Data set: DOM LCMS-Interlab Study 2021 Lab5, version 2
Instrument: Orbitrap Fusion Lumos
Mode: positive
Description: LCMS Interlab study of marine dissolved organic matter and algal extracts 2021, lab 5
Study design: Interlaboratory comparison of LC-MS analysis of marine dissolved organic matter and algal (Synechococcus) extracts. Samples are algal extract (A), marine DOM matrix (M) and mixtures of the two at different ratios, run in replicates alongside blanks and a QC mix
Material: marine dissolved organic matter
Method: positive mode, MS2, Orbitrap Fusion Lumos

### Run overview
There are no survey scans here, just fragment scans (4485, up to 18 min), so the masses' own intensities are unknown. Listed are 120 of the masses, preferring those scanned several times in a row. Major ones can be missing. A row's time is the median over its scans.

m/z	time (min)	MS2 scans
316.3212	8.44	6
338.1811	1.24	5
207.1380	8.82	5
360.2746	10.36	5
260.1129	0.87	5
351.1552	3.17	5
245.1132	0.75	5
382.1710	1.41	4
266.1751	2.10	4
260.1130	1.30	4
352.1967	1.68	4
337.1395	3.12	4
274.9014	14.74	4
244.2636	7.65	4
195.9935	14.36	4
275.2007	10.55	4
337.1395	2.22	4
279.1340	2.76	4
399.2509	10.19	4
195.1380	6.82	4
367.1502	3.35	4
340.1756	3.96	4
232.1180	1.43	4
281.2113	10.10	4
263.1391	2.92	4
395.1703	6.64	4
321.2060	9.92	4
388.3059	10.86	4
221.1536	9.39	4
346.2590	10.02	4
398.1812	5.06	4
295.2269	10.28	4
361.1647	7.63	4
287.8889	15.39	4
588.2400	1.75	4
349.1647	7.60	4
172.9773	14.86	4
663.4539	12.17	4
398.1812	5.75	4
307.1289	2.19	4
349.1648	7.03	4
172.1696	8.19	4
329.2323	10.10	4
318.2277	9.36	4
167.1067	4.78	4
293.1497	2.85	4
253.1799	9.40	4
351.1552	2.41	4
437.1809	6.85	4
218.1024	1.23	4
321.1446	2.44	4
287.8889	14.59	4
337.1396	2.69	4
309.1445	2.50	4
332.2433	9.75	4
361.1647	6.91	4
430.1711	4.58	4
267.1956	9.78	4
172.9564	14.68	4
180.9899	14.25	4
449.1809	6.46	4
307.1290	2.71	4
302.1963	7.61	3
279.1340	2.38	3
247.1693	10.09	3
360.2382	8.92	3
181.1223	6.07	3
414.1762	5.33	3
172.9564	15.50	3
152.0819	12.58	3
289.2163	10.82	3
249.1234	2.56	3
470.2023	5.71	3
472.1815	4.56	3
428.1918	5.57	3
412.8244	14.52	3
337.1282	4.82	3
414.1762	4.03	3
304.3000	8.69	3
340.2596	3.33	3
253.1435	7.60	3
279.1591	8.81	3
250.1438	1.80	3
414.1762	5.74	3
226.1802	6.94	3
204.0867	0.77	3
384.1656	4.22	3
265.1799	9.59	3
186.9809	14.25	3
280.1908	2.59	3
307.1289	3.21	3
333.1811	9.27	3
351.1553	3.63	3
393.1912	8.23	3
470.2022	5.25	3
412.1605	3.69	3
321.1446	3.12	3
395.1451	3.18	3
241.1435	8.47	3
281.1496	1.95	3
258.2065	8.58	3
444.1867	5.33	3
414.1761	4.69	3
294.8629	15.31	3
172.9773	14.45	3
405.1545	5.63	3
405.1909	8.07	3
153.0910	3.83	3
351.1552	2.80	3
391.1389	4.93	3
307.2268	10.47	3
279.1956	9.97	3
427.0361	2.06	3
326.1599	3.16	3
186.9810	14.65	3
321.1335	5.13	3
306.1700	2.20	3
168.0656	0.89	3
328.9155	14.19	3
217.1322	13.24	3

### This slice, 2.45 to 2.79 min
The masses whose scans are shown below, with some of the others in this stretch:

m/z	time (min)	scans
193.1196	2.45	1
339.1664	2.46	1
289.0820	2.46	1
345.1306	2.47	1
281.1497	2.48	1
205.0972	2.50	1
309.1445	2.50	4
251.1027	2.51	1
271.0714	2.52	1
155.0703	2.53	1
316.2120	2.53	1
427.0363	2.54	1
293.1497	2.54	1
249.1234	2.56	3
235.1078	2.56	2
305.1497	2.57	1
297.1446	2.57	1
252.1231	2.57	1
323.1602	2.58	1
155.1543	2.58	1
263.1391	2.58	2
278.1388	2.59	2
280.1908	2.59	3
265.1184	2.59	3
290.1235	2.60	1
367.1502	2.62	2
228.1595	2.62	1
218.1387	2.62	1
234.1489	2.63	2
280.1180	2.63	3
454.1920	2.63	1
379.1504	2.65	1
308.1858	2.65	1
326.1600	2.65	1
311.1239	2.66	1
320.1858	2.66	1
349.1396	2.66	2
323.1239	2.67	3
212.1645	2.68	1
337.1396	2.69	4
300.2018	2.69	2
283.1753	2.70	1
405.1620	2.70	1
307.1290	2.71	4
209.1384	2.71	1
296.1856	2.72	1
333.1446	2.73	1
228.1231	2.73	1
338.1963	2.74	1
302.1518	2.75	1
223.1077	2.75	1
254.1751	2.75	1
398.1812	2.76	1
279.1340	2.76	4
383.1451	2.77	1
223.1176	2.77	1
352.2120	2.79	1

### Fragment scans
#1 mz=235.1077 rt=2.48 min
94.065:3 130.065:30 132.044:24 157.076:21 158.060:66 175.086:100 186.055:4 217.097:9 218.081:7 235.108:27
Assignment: Fragments: 175.086 C10H11N2O+, 158.060 C10H8NO+. Composition C12H15N2O3+; not identified further.

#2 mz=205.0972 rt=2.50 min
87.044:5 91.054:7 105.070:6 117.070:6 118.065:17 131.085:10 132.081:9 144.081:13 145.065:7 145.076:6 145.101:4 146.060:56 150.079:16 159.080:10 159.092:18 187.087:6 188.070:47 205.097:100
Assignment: Peaks explained: 188.070 C11H10NO2+, 159.092 C10H11N2+, 146.060 C9H8NO+, 118.065 C8H8N+. Composition C11H13N2O2+; not identified further.

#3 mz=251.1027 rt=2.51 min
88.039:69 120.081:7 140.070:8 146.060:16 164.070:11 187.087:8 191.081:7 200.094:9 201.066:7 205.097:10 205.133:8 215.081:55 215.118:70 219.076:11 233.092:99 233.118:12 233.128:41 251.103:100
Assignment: Fragment formulas: 233.092 C12H13N2O3+, 215.081 C12H11N2O2+, 146.060 C9H8NO+, 88.039 C3H6NO2+. Composition C12H15N2O4+; not identified further.

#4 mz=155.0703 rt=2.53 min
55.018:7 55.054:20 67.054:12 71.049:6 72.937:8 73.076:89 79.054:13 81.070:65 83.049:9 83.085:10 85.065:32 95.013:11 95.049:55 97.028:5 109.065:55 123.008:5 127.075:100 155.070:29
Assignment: Peaks explained: 127.075 C7H11O2+, 109.065 C7H9O+, 95.049 C6H7O+, 85.065 C5H9O+, 81.070 C6H9+, 55.054 C4H7+. Composition C8H11O3+; not identified further.

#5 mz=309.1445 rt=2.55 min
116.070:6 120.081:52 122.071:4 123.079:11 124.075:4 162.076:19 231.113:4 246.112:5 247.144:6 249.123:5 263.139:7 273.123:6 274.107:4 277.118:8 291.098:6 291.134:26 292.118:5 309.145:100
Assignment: Assigned ions: 291.134 C15H19N2O4+, 277.118 C14H17N2O4+, 273.123 C15H17N2O3+, 263.139 C14H19N2O3+, 162.076 C6H12NO4+, 120.081 C8H10N+. Likely formula C15H20N2O5 ([M+H]+, ion C15H21N2O5+). Class: Carboxylic acids and derivatives.

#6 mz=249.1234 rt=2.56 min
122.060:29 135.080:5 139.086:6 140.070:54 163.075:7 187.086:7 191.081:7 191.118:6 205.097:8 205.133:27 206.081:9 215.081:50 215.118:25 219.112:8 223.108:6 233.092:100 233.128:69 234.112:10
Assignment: Tentative composition C13H17N2O3+. May be an in-source fragment.

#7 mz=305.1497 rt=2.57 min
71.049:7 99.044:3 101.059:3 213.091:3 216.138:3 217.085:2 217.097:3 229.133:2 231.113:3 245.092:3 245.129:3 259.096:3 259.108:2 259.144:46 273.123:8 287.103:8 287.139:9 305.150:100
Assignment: Peaks explained: 287.139 C16H19N2O3+, 273.123 C15H17N2O3+, 259.144 C15H19N2O2+, 231.113 C13H15N2O2+, 101.059 C5H9O2+, 71.049 C4H7O+. Composition C16H21N2O4+; not identified further.

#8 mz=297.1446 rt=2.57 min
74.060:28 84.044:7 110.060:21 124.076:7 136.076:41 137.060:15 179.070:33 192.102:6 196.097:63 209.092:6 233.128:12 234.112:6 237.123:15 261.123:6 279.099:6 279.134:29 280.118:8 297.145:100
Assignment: Likely formula C14H20N2O5 ([M+H]+, ion C14H21N2O5+). Class: Carboxylic acids and derivatives.

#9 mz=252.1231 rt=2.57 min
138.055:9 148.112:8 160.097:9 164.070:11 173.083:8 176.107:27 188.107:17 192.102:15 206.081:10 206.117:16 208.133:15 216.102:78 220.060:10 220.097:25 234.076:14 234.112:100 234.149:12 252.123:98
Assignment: Fragment formulas: 234.112 C13H16NO3+, 220.097 C12H14NO3+, 216.102 C13H14NO2+, 206.117 C12H16NO2+, 188.107 C12H14NO+, 176.107 C11H14NO+. Likely formula C13H17NO4 ([M+H]+, ion C13H18NO4+).

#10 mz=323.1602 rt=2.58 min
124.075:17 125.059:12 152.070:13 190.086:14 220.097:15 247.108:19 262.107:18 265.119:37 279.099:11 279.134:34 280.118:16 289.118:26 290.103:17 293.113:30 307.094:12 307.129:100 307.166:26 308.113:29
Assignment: Composition C16H23N2O5+; not identified further. Another ion of the same compound would help confirm this.

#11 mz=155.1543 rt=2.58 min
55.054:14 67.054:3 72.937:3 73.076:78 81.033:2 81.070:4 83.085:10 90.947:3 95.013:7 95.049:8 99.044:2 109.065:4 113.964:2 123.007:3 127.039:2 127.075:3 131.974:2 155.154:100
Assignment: Assigned product ions: 83.085 C6H11+, 81.070 C6H9+, 73.076 C3H9N2+, 55.054 C4H7+. Composition C9H19N2+; not identified further. Class: Organonitrogen compounds.

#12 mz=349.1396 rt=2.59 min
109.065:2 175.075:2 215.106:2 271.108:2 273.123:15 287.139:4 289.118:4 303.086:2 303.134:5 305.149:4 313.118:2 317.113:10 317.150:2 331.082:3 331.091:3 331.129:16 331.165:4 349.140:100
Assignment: Fragment formulas: 331.129 C17H19N2O5+, 273.123 C15H17N2O3+. Composition C17H21N2O6+; not identified further.

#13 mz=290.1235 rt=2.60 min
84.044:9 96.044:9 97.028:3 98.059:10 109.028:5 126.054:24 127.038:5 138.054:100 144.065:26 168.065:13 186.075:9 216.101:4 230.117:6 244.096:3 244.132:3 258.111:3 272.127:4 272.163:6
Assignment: Composition C12H20NO7+; not identified further. Class: Organooxygen compounds.
Chance of each structure for C12H19NO7 [M+H]+:
C=C(C)C(=O)OC1OC(CO)C(O)C(O)C1NC(C)=O (13%)
CC(=O)N(C(=O)C1CC1)C1C(O)OC(CO)C(O)C1O (in silico) (4%)
C=C(C)C(=O)OCC1OC(O)C(NC(C)=O)C(O)C1O (3%)
other (80%)

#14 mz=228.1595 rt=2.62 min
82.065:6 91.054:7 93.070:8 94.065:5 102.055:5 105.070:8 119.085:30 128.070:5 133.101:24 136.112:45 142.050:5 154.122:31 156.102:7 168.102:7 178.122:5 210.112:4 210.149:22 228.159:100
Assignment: Peaks explained: 210.149 C12H20NO2+, 154.122 C9H16NO+, 136.112 C9H14N+, 133.101 C10H13+, 119.085 C9H11+, 93.070 C7H9+. Likely formula C12H21NO3 ([M+H]+, ion C12H22NO3+).

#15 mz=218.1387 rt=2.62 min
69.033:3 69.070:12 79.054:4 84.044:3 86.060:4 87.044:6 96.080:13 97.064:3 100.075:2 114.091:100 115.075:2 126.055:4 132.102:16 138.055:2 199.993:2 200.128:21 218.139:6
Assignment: Assigned product ions: 200.128 C10H18NO3+, 132.102 C6H14NO2+, 114.091 C6H12NO+, 96.080 C6H10N+, 87.044 C4H7O2+, 69.070 C5H9+. Composition C10H20NO4+; not identified further.

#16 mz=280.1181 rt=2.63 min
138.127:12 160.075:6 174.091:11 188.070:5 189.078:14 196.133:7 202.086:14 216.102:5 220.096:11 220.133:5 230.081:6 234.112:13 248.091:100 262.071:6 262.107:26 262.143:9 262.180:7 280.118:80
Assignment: Elutes with scan 8, and together they fit one molecule, C14H20N2O5, as [M+H]+ there and [M+H-NH3]+ here. The ion is then C14H18NO5+.

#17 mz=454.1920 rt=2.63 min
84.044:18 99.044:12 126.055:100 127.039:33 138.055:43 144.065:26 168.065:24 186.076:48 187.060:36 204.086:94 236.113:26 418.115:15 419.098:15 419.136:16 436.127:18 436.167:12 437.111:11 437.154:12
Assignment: Peaks explained: 204.086 C8H14NO5+, 186.076 C8H12NO4+, 126.055 C6H8NO2+. Likely formula C18H31NO12 ([M+H]+, ion C18H32NO12+). Class: Organooxygen compounds.

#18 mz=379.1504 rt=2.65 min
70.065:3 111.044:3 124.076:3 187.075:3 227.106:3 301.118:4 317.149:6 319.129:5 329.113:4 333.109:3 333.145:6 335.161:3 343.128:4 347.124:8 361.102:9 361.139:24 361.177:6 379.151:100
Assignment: Mass differences fit H2O to 361.139, CH4O to 347.124, CH2O2 to 333.145, C2H4O2 to 319.129. Tentative composition C18H23N2O7+. A better scan would help confirm this.

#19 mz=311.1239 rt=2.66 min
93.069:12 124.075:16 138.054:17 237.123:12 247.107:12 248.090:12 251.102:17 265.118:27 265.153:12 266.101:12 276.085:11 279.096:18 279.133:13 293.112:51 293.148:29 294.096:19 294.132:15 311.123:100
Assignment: Fragments: 293.112 C14H17N2O5+, 279.096 C13H15N2O5+, 265.118 C13H17N2O4+, 251.102 C12H15N2O4+. Composition C14H19N2O6+; not identified further.

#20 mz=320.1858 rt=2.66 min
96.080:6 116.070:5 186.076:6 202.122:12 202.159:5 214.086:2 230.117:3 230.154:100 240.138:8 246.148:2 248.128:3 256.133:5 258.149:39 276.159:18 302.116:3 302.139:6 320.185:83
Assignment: Assigned product ions: 258.149 C16H20NO2+, 230.154 C15H20NO+. Composition C18H26NO4+; not identified further.

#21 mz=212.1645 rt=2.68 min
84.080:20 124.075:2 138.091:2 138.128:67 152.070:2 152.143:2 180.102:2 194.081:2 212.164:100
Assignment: Fragment formulas: 138.128 C9H16N+, 84.080 C5H10N+. Composition C12H22NO2+; not identified further.

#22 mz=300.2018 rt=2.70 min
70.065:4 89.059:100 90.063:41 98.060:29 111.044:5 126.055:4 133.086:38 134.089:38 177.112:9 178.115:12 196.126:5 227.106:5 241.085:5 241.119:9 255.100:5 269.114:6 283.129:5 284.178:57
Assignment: Fragment formulas: 133.086 C6H13O3+, 89.059 C4H9O2+. Composition C12H30NO7+; not identified further. Class: Organooxygen compounds.

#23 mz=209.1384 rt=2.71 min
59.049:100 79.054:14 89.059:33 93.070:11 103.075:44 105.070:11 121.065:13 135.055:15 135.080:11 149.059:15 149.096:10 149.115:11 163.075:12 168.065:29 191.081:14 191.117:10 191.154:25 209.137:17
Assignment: Fragment formulas: 103.075 C5H11O2+, 89.059 C4H9O2+, 59.049 C3H7O+. Likely formula C9H20O5 ([M+H]+, ion C9H21O5+).
Chance of each structure for C9H20O5 [M+H]+:
COCCOCCOCCOCCO (13%)
other (87%)

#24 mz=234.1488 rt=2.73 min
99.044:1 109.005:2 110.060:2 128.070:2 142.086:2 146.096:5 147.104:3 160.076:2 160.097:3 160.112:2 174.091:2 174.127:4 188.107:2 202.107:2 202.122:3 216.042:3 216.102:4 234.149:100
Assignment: Fragment formulas: 202.122 C13H16NO+, 174.127 C12H16N+, 146.096 C10H12N+. Composition C14H20NO2+; not identified further.

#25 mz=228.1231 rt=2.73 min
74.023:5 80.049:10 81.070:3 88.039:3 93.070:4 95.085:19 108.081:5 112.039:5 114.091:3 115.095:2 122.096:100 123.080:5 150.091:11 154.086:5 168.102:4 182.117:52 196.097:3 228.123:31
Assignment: Assigned product ions: 182.117 C10H16NO2+, 150.091 C9H12NO+, 122.096 C8H12N+, 95.085 C7H11+. Composition C11H18NO4+; not identified further. Class: Carboxylic acids and derivatives.

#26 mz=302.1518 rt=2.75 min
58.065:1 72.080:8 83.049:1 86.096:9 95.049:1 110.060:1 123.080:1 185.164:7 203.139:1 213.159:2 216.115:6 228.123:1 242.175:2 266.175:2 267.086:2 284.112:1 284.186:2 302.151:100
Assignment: Mass differences fit HCl to 266.175. Fragments with one fitting formula: 110.060 C6H8NO+, 95.049 C6H7O+, 86.096 C5H12N+, 83.049 C5H7O+, 72.080 C4H10N+. Often a marker: 86.096 (leucine or isoleucine immonium); isomers are possible. No confident formula. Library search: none.

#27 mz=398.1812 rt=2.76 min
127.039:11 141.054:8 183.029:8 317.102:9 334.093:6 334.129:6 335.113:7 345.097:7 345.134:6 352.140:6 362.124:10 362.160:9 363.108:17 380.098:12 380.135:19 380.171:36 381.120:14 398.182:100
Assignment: Mass differences fit H2O to 380.171, 2 H2O to 362.160. Fragments with one fitting formula: 141.054 C7H9O3+, 127.039 C6H7O3+. No confident formula. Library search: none.

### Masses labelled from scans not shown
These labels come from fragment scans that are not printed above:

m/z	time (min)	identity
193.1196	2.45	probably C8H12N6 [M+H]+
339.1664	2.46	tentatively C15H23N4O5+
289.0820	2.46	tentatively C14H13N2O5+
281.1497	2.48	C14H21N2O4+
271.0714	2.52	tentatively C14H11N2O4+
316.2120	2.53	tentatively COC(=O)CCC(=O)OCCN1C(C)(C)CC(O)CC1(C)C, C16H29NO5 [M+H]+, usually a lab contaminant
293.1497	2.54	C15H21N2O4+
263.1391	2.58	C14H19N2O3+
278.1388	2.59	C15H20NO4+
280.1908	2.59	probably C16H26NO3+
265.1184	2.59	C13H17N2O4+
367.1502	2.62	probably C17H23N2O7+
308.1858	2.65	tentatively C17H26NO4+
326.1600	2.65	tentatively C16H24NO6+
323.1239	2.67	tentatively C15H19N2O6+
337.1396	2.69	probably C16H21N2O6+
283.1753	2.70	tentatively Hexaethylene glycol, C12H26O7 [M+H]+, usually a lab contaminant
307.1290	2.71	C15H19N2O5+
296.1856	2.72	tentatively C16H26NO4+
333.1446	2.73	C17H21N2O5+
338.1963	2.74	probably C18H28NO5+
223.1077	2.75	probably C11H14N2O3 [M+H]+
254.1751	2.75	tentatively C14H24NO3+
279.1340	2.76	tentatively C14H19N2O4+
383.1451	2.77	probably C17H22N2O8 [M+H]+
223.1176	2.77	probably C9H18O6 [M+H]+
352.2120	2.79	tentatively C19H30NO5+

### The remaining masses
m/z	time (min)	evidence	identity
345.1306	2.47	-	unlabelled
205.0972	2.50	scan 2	C11H13N2O2+
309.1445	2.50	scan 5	probably C15H20N2O5 [M+H]+
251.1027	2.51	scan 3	C12H15N2O4+
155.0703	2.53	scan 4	C8H11O3+
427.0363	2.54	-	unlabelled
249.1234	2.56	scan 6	tentatively C13H17N2O3+
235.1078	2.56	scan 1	C12H15N2O3+
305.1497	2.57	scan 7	C16H21N2O4+
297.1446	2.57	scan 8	probably C14H20N2O5 [M+H]+
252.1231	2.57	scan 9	probably C13H17NO4 [M+H]+
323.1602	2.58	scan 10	probably C16H23N2O5+
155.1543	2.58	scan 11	C9H19N2+
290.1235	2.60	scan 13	C12H20NO7+
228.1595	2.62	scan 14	probably C12H21NO3 [M+H]+
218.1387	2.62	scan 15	C10H20NO4+
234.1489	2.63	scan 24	C14H20NO2+
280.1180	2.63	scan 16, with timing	probably [M+H-NH3]+ of the molecule that gives 297.1446 (C14H20N2O5)
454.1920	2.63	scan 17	probably C18H31NO12 [M+H]+
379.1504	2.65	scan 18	tentatively C18H23N2O7+
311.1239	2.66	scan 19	C14H19N2O6+
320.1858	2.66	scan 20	C18H26NO4+
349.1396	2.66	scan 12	C17H21N2O6+
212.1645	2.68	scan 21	C12H22NO2+
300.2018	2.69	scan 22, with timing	probably [M+NH4]+ of the molecule that gives 283.1753 (tentatively Hexaethylene glycol), usually a lab contaminant
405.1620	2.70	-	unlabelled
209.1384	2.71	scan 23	probably C9H20O5 [M+H]+
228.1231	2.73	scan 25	C11H18NO4+
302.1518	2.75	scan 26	unlabelled
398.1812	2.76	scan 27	unlabelled

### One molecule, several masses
- At 2.57 min, 2 masses probably come from one molecule, C14H20N2O5: 297.1446 [M+H]+ and 280.1180 [M+H-NH3]+.
- At 2.70 min, 2 masses probably come from one molecule, tentatively Hexaethylene glycol (C12H26O7), usually a lab contaminant: 283.1753 [M+H]+ and 300.2018 [M+NH4]+.